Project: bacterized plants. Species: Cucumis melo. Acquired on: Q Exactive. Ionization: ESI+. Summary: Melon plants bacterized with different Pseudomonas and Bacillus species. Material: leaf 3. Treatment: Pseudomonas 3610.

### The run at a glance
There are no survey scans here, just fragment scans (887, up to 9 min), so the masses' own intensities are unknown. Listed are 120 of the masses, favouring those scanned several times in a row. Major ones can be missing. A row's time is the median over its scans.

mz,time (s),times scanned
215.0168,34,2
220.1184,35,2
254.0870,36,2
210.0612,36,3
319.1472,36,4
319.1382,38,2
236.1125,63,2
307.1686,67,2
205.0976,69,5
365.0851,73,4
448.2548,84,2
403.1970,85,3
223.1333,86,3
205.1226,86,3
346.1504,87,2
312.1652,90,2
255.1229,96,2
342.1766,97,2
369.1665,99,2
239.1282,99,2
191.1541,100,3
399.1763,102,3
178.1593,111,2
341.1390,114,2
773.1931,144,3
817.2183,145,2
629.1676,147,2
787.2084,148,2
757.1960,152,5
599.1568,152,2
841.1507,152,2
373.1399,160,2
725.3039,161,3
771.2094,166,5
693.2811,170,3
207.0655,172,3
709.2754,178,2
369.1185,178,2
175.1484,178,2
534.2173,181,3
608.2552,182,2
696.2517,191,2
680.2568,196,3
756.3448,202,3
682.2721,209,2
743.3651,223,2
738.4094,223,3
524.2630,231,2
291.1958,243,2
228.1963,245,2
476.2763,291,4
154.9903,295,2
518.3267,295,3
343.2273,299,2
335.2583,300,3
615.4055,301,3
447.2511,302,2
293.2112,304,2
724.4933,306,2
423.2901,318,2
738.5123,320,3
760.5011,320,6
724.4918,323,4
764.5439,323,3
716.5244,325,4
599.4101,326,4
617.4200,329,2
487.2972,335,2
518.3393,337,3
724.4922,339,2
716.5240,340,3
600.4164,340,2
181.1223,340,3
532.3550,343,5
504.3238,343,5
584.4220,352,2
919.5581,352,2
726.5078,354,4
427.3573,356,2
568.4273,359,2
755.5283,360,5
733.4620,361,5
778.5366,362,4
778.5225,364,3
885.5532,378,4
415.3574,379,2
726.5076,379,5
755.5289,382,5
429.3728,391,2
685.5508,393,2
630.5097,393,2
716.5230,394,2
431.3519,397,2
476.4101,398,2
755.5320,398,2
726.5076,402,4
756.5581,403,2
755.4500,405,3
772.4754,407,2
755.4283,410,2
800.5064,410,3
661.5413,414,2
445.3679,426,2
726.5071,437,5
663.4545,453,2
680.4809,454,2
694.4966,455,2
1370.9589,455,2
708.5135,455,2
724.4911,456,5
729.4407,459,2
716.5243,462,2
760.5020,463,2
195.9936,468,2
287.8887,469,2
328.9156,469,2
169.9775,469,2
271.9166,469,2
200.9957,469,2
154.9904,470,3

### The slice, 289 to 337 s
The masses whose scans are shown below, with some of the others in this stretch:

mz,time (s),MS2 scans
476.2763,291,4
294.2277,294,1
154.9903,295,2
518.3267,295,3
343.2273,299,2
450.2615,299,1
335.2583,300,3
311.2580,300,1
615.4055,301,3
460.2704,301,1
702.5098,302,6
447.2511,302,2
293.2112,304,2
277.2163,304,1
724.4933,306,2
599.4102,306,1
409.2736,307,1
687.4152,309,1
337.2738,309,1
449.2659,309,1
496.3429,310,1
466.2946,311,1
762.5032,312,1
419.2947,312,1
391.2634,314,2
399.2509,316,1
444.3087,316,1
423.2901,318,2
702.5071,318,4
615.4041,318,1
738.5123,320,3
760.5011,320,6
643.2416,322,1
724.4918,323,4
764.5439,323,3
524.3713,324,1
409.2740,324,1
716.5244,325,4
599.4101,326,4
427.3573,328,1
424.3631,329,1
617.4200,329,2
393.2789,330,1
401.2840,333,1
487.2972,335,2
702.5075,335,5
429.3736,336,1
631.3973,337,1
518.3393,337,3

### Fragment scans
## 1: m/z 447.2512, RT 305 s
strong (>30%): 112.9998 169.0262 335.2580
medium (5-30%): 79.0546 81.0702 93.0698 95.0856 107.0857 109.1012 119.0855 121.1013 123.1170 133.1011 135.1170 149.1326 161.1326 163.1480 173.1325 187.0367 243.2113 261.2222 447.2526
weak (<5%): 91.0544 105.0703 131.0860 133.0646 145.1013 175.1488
C22H40O7P+; most likely C22H39O7P as [M+H]+. No structure assigned. (p = 0.97). Likely class: Glycerophospholipids.
Candidates for C22H39O7P [M+H]+, with the chance of each: CCC=CCC=CCC=CCCCCCCCC(=O)OCC(O)COP(=O)(O)OC (in silico), p=0.11 | CCC=CCC=CCC=CCCCCCCCC(=O)OC(CO)COP(=O)(O)OC (in silico), p=0.04 | something else, p=0.85
Assigned peaks: 447.2526 C22H40O7P+ (precursor) | 335.2580 C21H35O3+ | 261.2222 C18H29O+ | 243.2113 C18H27+ | 187.0367 C4H12O6P+ | 173.1325 C13H17+ | 169.0262 C4H10O5P+ | 163.1480 C12H19+ | 161.1326 C12H17+ | 149.1326 C11H17+ | 145.1013 C11H13+ | 135.1170 C10H15+ | 133.1011 C10H13+ | 133.0646 C9H9O+ | 123.1170 C9H15+ | 121.1013 C9H13+ | 119.0855 C9H11+ | 112.9998 CH6O4P+ | 109.1012 C8H13+ | 107.0857 C8H11+ | 105.0703 C8H9+ | 95.0856 C7H11+ | 93.0698 C7H9+ | 91.0544 C7H7+ | 81.0702 C6H9+ | 79.0546 C6H7+

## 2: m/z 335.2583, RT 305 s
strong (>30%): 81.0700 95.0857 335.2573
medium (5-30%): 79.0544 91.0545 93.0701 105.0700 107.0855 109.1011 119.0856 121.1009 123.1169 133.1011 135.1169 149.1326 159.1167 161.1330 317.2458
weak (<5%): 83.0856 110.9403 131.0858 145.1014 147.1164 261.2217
Ion formula C21H35O3+; adduct and structure open. (p = 1.00).
Assigned peaks: 335.2573 C21H35O3+ (precursor) | 261.2217 C18H29O+ (loss of C3H6O2) | 161.1330 C12H17+ | 159.1167 C12H15+ | 149.1326 C11H17+ | 147.1164 C11H15+ | 145.1014 C11H13+ | 135.1169 C10H15+ | 133.1011 C10H13+ | 131.0858 C10H11+ | 123.1169 C9H15+ | 121.1009 C9H13+ | 119.0856 C9H11+ | 109.1011 C8H13+ | 107.0855 C8H11+ | 105.0700 C8H9+ | 95.0857 C7H11+ | 93.0701 C7H9+ | 91.0545 C7H7+ | 83.0856 C6H11+ | 81.0700 C6H9+ | 79.0544 C6H7+

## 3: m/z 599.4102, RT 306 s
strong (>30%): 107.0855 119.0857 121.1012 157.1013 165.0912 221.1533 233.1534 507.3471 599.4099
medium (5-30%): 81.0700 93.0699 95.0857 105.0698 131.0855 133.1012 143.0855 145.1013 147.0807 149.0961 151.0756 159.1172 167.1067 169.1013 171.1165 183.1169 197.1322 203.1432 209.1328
Ion formula C40H55O4+; adduct and structure open. (p = 0.99). Likely class: Prenol lipids.
Assigned peaks: 599.4099 C40H55O4+ (precursor) | 507.3471 C33H47O4+ (loss of C7H8) | 233.1534 C15H21O2+ | 221.1533 C14H21O2+ | 209.1328 C16H17+ | 203.1432 C14H19O+ | 197.1322 C15H17+ | 183.1169 C14H15+ | 171.1165 C13H15+ | 169.1013 C13H13+ | 167.1067 C10H15O2+ | 165.0912 C10H13O2+ | 159.1172 C12H15+ | 157.1013 C12H13+ | 151.0756 C9H11O2+ | 149.0961 C10H13O+ | 147.0807 C10H11O+ | 145.1013 C11H13+ | 143.0855 C11H11+ | 133.1012 C10H13+ | 131.0855 C10H11+ | 121.1012 C9H13+ | 119.0857 C9H11+ | 107.0855 C8H11+ | 105.0698 C8H9+ | 95.0857 C7H11+ | 93.0699 C7H9+ | 81.0700 C6H9+

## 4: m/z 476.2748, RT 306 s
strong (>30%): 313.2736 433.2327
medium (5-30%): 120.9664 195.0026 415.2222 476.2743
C21H44NO7P, seen as [M+Na]+: LPE 16:0. The spectrum gives chain length, not branching or attachment site. Class: lysophosphatidylethanolamine.
Assigned peaks: 476.2743 C21H44NNaO7P+ (precursor) | 433.2327 C19H39NaO7P+ (loss of C2H5N) | 415.2222 C19H37NaO6P+ (loss of C2H7NO) | 313.2736 C19H37O3+ | 195.0026 C3H9NaO6P+

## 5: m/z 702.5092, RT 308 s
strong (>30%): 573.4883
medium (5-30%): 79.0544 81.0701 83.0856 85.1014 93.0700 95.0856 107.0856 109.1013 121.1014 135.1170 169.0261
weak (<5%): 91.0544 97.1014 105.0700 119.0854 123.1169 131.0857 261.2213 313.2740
Ion formula C38H73NO8P+; adduct and structure open. (p = 0.99). Likely class: Glycerophospholipids.
Assigned peaks: 573.4883 C37H65O4+ | 169.0261 C4H10O5P+ | 135.1170 C10H15+ | 121.1014 C9H13+ | 119.0854 C9H11+ | 109.1013 C8H13+ | 107.0856 C8H11+ | 97.1014 C7H13+ | 95.0856 C7H11+ | 93.0700 C7H9+ | 91.0544 C7H7+ | 85.1014 C6H13+ | 83.0856 C6H11+ | 81.0701 C6H9+ | 79.0544 C6H7+

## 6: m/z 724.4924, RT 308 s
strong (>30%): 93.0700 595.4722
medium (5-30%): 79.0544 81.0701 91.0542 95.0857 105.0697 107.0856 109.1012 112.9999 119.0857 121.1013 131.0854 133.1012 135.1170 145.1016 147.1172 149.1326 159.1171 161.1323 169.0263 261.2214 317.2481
Ion formula C38H72NNaO8P+; adduct and structure open. This ion alone may not settle the call. (p = 0.94).
Assigned peaks: 317.2481 C21H33O2+ | 261.2214 C18H29O+ | 161.1323 C12H17+ | 159.1171 C12H15+ | 149.1326 C11H17+ | 147.1172 C11H15+ | 145.1016 C11H13+ | 135.1170 C10H15+ | 133.1012 C10H13+ | 131.0854 C10H11+ | 121.1013 C9H13+ | 119.0857 C9H11+ | 109.1012 C8H13+ | 107.0856 C8H11+ | 105.0697 C8H9+ | 95.0857 C7H11+ | 93.0700 C7H9+ | 91.0542 C7H7+ | 81.0701 C6H9+ | 79.0544 C6H7+

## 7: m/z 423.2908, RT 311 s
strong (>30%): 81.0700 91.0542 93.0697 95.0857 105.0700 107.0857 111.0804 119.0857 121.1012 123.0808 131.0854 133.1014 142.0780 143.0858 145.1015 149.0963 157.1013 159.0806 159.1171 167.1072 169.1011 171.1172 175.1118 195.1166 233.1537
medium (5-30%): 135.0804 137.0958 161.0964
C28H39O3+; most likely C28H38O3 as [M+H]+. No structure assigned. (p = 0.73).
Assigned peaks: 233.1537 C15H21O2+ | 195.1166 C15H15+ | 175.1118 C12H15O+ | 171.1172 C13H15+ | 169.1011 C13H13+ | 167.1072 C10H15O2+ | 161.0964 C11H13O+ | 159.1171 C12H15+ | 159.0806 C11H11O+ | 157.1013 C12H13+ | 149.0963 C10H13O+ | 145.1015 C11H13+ | 143.0858 C11H11+ | 142.0780 C11H10+• | 137.0958 C9H13O+ | 135.0804 C9H11O+ | 133.1014 C10H13+ | 131.0854 C10H11+ | 123.0808 C8H11O+ | 121.1012 C9H13+ | 119.0857 C9H11+ | 111.0804 C7H11O+ | 107.0857 C8H11+ | 105.0700 C8H9+ | 95.0857 C7H11+ | 93.0697 C7H9+ | 91.0542 C7H7+ | 81.0700 C6H9+

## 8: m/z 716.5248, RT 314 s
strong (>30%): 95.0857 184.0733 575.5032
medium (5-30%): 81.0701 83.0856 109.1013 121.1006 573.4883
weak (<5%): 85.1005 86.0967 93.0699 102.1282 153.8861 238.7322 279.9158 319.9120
Ion formula C39H75NO8P+; adduct and structure open. (p = 1.00). Likely class: Glycerophospholipids.
Assigned peaks: 575.5032 C37H67O4+ | 573.4883 C37H65O4+ | 184.0733 C5H15NO4P+ | 121.1006 C9H13+ | 109.1013 C8H13+ | 95.0857 C7H11+ | 93.0699 C7H9+ | 83.0856 C6H11+ | 81.0701 C6H9+

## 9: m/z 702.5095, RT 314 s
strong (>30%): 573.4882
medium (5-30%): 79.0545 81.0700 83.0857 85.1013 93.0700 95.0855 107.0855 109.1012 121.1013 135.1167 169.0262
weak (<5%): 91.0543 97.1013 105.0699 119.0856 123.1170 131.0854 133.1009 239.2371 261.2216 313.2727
Ion formula C38H73NO8P+; adduct and structure open. (p = 0.99). Likely class: Glycerophospholipids.
Assigned peaks: 573.4882 C37H65O4+ | 261.2216 C18H29O+ | 169.0262 C4H10O5P+ | 135.1167 C10H15+ | 123.1170 C9H15+ | 121.1013 C9H13+ | 119.0856 C9H11+ | 109.1012 C8H13+ | 107.0855 C8H11+ | 97.1013 C7H13+ | 95.0855 C7H11+ | 93.0700 C7H9+ | 91.0543 C7H7+ | 85.1013 C6H13+ | 83.0857 C6H11+ | 81.0700 C6H9+ | 79.0545 C6H7+

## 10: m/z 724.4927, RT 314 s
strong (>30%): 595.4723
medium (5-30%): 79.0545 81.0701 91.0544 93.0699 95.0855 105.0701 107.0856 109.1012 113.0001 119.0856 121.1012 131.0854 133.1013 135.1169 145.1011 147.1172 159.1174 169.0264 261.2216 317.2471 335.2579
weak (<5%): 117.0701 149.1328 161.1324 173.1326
Ion formula C38H72NNaO8P+; adduct and structure open. This ion alone may not settle the call. (p = 0.93).
Assigned peaks: 335.2579 C21H35O3+ | 317.2471 C21H33O2+ | 261.2216 C18H29O+ | 173.1326 C13H17+ | 161.1324 C12H17+ | 159.1174 C12H15+ | 149.1328 C11H17+ | 147.1172 C11H15+ | 145.1011 C11H13+ | 135.1169 C10H15+ | 133.1013 C10H13+ | 131.0854 C10H11+ | 121.1012 C9H13+ | 119.0856 C9H11+ | 117.0701 C9H9+ | 109.1012 C8H13+ | 107.0856 C8H11+ | 105.0701 C8H9+ | 95.0855 C7H11+ | 93.0699 C7H9+ | 91.0544 C7H7+ | 81.0701 C6H9+ | 79.0545 C6H7+

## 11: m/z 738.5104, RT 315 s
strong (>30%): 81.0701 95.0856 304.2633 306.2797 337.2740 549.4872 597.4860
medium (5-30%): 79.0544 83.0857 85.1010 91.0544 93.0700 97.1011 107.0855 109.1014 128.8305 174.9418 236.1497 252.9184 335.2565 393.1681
Fragments are those of a phosphatidylethanolamine. Mass fits PE 36:5, C41H72NO8P, as [M+H]+. Only the total of carbons and double bonds is known.
Assigned peaks: 549.4872 C35H65O4+ | 393.1681 C17H30O8P+ | 337.2740 C21H37O3+ | 306.2797 C20H36NO+ | 304.2633 C20H34NO+ | 236.1497 C10H22NO5+ | 109.1014 C8H13+ | 107.0855 C8H11+ | 97.1011 C7H13+ | 95.0856 C7H11+ | 93.0700 C7H9+ | 91.0544 C7H7+ | 85.1010 C6H13+ | 83.0857 C6H11+ | 81.0701 C6H9+ | 79.0544 C6H7+

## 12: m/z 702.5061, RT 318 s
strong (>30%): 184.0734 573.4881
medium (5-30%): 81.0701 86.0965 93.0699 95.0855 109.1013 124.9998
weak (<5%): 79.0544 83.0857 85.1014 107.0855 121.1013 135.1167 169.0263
Ion formula C38H73NO8P+; adduct and structure open. (p = 0.98). Likely class: Glycerophospholipids.
Assigned peaks: 573.4881 C37H65O4+ | 184.0734 C5H15NO4P+ | 169.0263 C4H10O5P+ | 124.9998 C2H6O4P+ | 121.1013 C9H13+ | 109.1013 C8H13+ | 107.0855 C8H11+ | 95.0855 C7H11+ | 93.0699 C7H9+ | 86.0965 C5H12N+ | 83.0857 C6H11+ | 81.0701 C6H9+ | 79.0544 C6H7+

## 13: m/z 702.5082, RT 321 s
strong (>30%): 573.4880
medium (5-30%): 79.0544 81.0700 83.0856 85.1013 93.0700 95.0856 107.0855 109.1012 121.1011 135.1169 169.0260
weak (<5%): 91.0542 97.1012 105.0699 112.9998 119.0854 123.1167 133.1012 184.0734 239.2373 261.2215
Ion formula C38H73NO8P+; adduct and structure open. (p = 0.99). Likely class: Glycerophospholipids.
Assigned peaks: 573.4880 C37H65O4+ | 184.0734 C5H15NO4P+ | 169.0260 C4H10O5P+ | 135.1169 C10H15+ | 121.1011 C9H13+ | 119.0854 C9H11+ | 109.1012 C8H13+ | 107.0855 C8H11+ | 97.1012 C7H13+ | 95.0856 C7H11+ | 93.0700 C7H9+ | 91.0542 C7H7+ | 85.1013 C6H13+ | 83.0856 C6H11+ | 81.0700 C6H9+ | 79.0544 C6H7+

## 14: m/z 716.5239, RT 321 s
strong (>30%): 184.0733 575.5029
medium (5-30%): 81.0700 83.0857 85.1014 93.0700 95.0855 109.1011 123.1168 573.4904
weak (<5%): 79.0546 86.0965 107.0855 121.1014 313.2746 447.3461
Ion formula C39H75NO8P+; adduct and structure open. (p = 1.00). Likely class: Glycerophospholipids.
Assigned peaks: 575.5029 C37H67O4+ | 573.4904 C37H65O4+ | 184.0733 C5H15NO4P+ | 123.1168 C9H15+ | 109.1011 C8H13+ | 95.0855 C7H11+ | 93.0700 C7H9+ | 85.1014 C6H13+ | 83.0857 C6H11+ | 81.0700 C6H9+ | 79.0546 C6H7+

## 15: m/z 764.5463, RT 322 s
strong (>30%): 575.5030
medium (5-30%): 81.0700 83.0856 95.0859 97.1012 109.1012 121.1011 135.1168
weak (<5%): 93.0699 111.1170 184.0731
PG 34:2, C40H75O10P, [M+NH4]+; phosphatidylglycerol (or its isomer BMP) by its class-specific fragments. Sum composition; the individual chains are not resolved.
Assigned peaks: 575.5030 C37H67O4+ | 135.1168 C10H15+ | 121.1011 C9H13+ | 109.1012 C8H13+ | 97.1012 C7H13+ | 95.0859 C7H11+ | 83.0856 C6H11+ | 81.0700 C6H9+

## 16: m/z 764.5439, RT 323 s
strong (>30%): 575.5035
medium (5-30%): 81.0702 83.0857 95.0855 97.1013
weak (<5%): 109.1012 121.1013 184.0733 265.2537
phosphatidylglycerol (or its isomer BMP); PG 34:2; C40H75O10P; [M+NH4]+.
Assigned peaks: 575.5035 C37H67O4+ | 97.1013 C7H13+ | 95.0855 C7H11+ | 83.0857 C6H11+ | 81.0702 C6H9+

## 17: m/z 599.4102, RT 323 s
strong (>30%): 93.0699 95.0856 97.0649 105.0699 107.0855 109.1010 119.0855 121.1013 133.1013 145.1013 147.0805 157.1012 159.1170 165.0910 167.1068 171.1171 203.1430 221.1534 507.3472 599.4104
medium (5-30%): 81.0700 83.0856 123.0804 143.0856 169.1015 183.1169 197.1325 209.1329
Ion formula C40H55O4+; adduct and structure open. (p = 0.99). Likely class: Prenol lipids.
Assigned peaks: 599.4104 C40H55O4+ (precursor) | 507.3472 C33H47O4+ (loss of C7H8) | 221.1534 C14H21O2+ | 209.1329 C16H17+ | 203.1430 C14H19O+ | 197.1325 C15H17+ | 183.1169 C14H15+ | 171.1171 C13H15+ | 169.1015 C13H13+ | 167.1068 C10H15O2+ | 165.0910 C10H13O2+ | 159.1170 C12H15+ | 157.1012 C12H13+ | 147.0805 C10H11O+ | 145.1013 C11H13+ | 143.0856 C11H11+ | 133.1013 C10H13+ | 123.0804 C8H11O+ | 121.1013 C9H13+ | 119.0855 C9H11+ | 109.1010 C8H13+ | 107.0855 C8H11+ | 105.0699 C8H9+ | 97.0649 C6H9O+ | 95.0856 C7H11+ | 93.0699 C7H9+ | 83.0856 C6H11+ | 81.0700 C6H9+

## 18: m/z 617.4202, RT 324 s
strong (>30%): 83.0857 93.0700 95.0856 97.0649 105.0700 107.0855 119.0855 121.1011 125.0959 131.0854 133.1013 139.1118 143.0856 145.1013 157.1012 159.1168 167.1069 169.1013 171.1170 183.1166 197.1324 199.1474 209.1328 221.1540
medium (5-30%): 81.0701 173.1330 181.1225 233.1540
Ion formula probably C40H57O5+. (p = 0.81). Likely class: Prenol lipids.
Assigned peaks: 233.1540 C15H21O2+ | 221.1540 C14H21O2+ | 209.1328 C16H17+ | 199.1474 C15H19+ | 197.1324 C15H17+ | 183.1166 C14H15+ | 181.1225 C11H17O2+ | 173.1330 C13H17+ | 171.1170 C13H15+ | 169.1013 C13H13+ | 167.1069 C10H15O2+ | 159.1168 C12H15+ | 157.1012 C12H13+ | 145.1013 C11H13+ | 143.0856 C11H11+ | 139.1118 C9H15O+ | 133.1013 C10H13+ | 131.0854 C10H11+ | 125.0959 C8H13O+ | 121.1011 C9H13+ | 119.0855 C9H11+ | 107.0855 C8H11+ | 105.0700 C8H9+ | 97.0649 C6H9O+ | 95.0856 C7H11+ | 93.0700 C7H9+ | 83.0857 C6H11+ | 81.0701 C6H9+

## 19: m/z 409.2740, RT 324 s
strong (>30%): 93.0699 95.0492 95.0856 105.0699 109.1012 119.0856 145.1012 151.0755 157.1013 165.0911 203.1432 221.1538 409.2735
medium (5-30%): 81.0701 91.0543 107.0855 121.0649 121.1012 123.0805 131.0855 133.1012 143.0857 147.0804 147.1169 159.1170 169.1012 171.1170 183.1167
Ion formula C27H37O3+; adduct and structure open. (p = 0.99). Likely class: Prenol lipids.
Assigned peaks: 409.2735 C27H37O3+ (precursor) | 221.1538 C14H21O2+ | 203.1432 C14H19O+ | 183.1167 C14H15+ | 171.1170 C13H15+ | 169.1012 C13H13+ | 165.0911 C10H13O2+ | 159.1170 C12H15+ | 157.1013 C12H13+ | 151.0755 C9H11O2+ | 147.1169 C11H15+ | 147.0804 C10H11O+ | 145.1012 C11H13+ | 143.0857 C11H11+ | 133.1012 C10H13+ | 131.0855 C10H11+ | 123.0805 C8H11O+ | 121.1012 C9H13+ | 121.0649 C8H9O+ | 119.0856 C9H11+ | 109.1012 C8H13+ | 107.0855 C8H11+ | 105.0699 C8H9+ | 95.0856 C7H11+ | 95.0492 C6H7O+ | 93.0699 C7H9+ | 91.0543 C7H7+ | 81.0701 C6H9+

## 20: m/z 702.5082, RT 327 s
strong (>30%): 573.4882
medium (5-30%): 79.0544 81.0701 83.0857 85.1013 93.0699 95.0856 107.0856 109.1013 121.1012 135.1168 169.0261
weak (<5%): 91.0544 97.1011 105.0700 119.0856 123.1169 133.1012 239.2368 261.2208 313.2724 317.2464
Ion formula C38H73NO8P+; adduct and structure open. (p = 0.99). Likely class: Glycerophospholipids.
Assigned peaks: 573.4882 C37H65O4+ | 169.0261 C4H10O5P+ | 135.1168 C10H15+ | 121.1012 C9H13+ | 109.1013 C8H13+ | 107.0856 C8H11+ | 95.0856 C7H11+ | 93.0699 C7H9+ | 85.1013 C6H13+ | 83.0857 C6H11+ | 81.0701 C6H9+ | 79.0544 C6H7+

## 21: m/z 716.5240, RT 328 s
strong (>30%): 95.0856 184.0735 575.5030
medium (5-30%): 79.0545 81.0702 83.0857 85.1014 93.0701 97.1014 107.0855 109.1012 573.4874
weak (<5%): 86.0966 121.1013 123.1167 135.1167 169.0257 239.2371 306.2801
Ion formula C39H75NO8P+; adduct and structure open. (p = 1.00). Likely class: Glycerophospholipids.
Assigned peaks: 575.5030 C37H67O4+ | 573.4874 C37H65O4+ | 239.2371 C16H31O+ | 184.0735 C5H15NO4P+ | 123.1167 C9H15+ | 121.1013 C9H13+ | 109.1012 C8H13+ | 107.0855 C8H11+ | 97.1014 C7H13+ | 95.0856 C7H11+ | 93.0701 C7H9+ | 85.1014 C6H13+ | 83.0857 C6H11+ | 81.0702 C6H9+ | 79.0545 C6H7+

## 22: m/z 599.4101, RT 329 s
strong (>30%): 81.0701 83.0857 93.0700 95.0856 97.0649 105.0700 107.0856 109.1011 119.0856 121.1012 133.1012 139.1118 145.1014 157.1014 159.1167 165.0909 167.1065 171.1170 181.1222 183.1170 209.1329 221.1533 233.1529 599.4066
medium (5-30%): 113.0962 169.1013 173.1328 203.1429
Ion formula C40H55O4+; adduct and structure open. (p = 0.91). Likely class: Prenol lipids.
Assigned peaks: 599.4066 C40H55O4+ (precursor) | 233.1529 C15H21O2+ | 221.1533 C14H21O2+ | 209.1329 C16H17+ | 203.1429 C14H19O+ | 183.1170 C14H15+ | 181.1222 C11H17O2+ | 173.1328 C13H17+ | 171.1170 C13H15+ | 169.1013 C13H13+ | 167.1065 C10H15O2+ | 165.0909 C10H13O2+ | 159.1167 C12H15+ | 157.1014 C12H13+ | 145.1014 C11H13+ | 139.1118 C9H15O+ | 133.1012 C10H13+ | 121.1012 C9H13+ | 119.0856 C9H11+ | 113.0962 C7H13O+ | 109.1011 C8H13+ | 107.0856 C8H11+ | 105.0700 C8H9+ | 97.0649 C6H9O+ | 95.0856 C7H11+ | 93.0700 C7H9+ | 83.0857 C6H11+ | 81.0701 C6H9+

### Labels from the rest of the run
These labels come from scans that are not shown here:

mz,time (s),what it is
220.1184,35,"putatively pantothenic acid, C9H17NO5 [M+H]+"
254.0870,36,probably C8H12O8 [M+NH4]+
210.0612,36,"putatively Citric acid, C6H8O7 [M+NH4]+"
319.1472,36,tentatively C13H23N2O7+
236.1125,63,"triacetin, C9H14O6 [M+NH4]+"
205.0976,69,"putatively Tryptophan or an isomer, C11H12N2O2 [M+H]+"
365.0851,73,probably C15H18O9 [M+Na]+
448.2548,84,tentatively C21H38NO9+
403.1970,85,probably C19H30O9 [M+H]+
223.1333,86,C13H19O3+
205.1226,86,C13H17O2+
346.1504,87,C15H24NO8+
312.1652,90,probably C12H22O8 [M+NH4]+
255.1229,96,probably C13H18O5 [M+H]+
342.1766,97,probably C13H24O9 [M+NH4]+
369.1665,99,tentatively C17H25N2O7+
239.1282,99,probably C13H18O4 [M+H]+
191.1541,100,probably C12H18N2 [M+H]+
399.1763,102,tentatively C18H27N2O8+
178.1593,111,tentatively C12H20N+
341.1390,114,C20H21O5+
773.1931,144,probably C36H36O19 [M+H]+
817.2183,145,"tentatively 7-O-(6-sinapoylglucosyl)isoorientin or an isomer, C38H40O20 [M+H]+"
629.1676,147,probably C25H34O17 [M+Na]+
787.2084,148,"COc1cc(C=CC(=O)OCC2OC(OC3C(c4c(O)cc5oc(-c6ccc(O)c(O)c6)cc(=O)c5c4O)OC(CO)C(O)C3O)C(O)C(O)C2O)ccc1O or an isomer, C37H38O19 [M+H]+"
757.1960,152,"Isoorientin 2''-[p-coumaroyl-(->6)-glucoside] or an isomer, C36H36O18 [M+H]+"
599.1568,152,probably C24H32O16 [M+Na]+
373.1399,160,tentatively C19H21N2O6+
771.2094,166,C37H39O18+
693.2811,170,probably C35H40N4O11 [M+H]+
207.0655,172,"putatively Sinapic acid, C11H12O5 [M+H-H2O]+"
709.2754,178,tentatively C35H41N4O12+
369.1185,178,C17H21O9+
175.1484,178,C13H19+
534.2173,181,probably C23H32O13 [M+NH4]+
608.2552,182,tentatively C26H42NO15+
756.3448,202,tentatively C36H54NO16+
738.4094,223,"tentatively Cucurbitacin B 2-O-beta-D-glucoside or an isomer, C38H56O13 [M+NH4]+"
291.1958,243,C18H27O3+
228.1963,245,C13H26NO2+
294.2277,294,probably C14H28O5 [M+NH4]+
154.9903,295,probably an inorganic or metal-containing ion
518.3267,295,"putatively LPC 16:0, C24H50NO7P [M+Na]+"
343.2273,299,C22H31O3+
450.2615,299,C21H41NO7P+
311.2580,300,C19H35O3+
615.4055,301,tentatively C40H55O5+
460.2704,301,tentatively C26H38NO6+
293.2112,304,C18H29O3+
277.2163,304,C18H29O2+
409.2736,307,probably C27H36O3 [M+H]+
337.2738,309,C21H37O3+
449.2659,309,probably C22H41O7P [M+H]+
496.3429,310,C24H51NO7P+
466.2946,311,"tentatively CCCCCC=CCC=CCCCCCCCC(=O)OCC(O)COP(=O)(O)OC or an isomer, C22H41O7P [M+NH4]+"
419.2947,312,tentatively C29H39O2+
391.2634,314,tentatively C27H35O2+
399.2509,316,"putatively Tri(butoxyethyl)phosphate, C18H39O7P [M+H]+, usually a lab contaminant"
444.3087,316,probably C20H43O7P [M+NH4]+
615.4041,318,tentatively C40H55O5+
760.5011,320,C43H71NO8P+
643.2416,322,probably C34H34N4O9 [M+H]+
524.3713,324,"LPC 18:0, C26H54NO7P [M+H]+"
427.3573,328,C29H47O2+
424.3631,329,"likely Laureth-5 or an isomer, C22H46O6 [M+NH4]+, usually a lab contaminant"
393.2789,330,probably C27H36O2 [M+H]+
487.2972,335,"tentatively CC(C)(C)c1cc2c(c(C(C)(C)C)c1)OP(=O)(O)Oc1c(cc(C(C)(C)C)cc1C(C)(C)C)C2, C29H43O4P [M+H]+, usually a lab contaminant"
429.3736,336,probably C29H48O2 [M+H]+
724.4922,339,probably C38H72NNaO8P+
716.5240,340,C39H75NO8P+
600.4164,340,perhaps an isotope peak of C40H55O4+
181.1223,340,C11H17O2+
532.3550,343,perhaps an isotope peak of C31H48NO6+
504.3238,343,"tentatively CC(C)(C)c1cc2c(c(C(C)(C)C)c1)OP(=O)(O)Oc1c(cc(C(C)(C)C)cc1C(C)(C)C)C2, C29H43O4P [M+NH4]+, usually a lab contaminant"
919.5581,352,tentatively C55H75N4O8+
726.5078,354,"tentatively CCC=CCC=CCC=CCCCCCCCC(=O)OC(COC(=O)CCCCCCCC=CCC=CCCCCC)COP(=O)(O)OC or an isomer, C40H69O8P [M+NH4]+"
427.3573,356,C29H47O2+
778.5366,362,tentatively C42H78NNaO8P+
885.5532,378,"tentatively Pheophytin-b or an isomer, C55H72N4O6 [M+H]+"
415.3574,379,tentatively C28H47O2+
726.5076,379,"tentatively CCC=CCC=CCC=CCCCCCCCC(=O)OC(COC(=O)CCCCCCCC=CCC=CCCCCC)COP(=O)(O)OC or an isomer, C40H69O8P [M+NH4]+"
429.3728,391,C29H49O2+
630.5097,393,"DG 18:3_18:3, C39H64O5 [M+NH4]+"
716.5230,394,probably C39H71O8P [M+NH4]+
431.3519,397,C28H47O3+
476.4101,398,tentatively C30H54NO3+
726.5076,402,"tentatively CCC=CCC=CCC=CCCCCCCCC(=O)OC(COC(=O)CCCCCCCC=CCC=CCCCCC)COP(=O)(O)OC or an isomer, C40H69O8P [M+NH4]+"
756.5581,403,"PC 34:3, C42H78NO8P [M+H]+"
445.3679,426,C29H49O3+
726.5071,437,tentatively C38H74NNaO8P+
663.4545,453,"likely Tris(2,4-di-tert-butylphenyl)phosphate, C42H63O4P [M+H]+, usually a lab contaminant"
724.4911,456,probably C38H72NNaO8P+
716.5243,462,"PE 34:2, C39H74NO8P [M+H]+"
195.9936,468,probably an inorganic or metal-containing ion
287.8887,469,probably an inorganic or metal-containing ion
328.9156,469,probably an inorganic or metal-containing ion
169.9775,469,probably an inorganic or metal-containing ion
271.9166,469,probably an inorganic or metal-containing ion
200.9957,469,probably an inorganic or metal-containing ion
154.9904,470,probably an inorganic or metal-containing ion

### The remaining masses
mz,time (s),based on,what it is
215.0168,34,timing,probably [M+Na]+ of the molecule that gives 210.0612 (putatively Citric acid)
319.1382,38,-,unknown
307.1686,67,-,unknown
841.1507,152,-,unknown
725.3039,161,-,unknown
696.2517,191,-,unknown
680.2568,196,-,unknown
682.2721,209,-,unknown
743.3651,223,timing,probably [M+Na]+ of the molecule that gives 738.4094 (tentatively Cucurbitacin B 2-O-beta-D-glucoside or an isomer)
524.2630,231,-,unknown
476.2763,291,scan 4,"putatively LPE 16:0, C21H44NO7P [M+Na]+"
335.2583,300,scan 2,C21H35O3+
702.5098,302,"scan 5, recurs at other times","C38H73NO8P+ (perhaps background, or a peak's tail)"
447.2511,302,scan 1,probably C22H39O7P [M+H]+
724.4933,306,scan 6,probably C38H72NNaO8P+
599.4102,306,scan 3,C40H55O4+
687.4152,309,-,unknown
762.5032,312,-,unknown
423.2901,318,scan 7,probably C28H38O3 [M+H]+
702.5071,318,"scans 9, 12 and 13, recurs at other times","C38H73NO8P+ (perhaps background, or a peak's tail)"
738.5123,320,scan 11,"PE 36:5, C41H72NO8P [M+H]+"
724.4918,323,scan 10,probably C38H72NNaO8P+
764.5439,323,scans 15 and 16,"PG 34:2 or its isomer BMP, C40H75O10P [M+NH4]+"
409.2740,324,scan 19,C27H37O3+
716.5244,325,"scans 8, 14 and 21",C39H75NO8P+
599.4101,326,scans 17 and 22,C40H55O4+
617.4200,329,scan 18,tentatively C40H57O5+
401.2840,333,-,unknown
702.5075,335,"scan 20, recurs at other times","C38H73NO8P+ (perhaps background, or a peak's tail)"
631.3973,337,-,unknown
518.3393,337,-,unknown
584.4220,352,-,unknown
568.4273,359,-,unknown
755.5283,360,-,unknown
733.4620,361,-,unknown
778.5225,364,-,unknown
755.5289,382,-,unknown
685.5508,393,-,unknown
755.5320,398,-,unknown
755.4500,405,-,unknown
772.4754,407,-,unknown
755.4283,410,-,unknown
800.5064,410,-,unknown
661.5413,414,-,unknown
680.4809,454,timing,"probably [M+NH4]+ of the molecule that gives 663.4545 (likely Tris(2,4-di-tert-butylphenyl)phosphate), usually a lab contaminant"
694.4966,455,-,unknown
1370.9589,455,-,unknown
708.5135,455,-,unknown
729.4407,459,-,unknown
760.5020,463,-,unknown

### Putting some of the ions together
- At 36 s, 2 masses probably come from one molecule, putatively Citric acid (C6H8O7): 210.0612 [M+NH4]+ and 215.0168 [M+Na]+.
- At 223 s, 2 masses probably come from one molecule, tentatively Cucurbitacin B 2-O-beta-D-glucoside or an isomer (C38H56O13): 738.4094 [M+NH4]+ and 743.3651 [M+Na]+.
- At 453 s, 2 masses probably come from one molecule, likely Tris(2,4-di-tert-butylphenyl)phosphate (C42H63O4P), usually a lab contaminant: 663.4545 [M+H]+ and 680.4809 [M+NH4]+.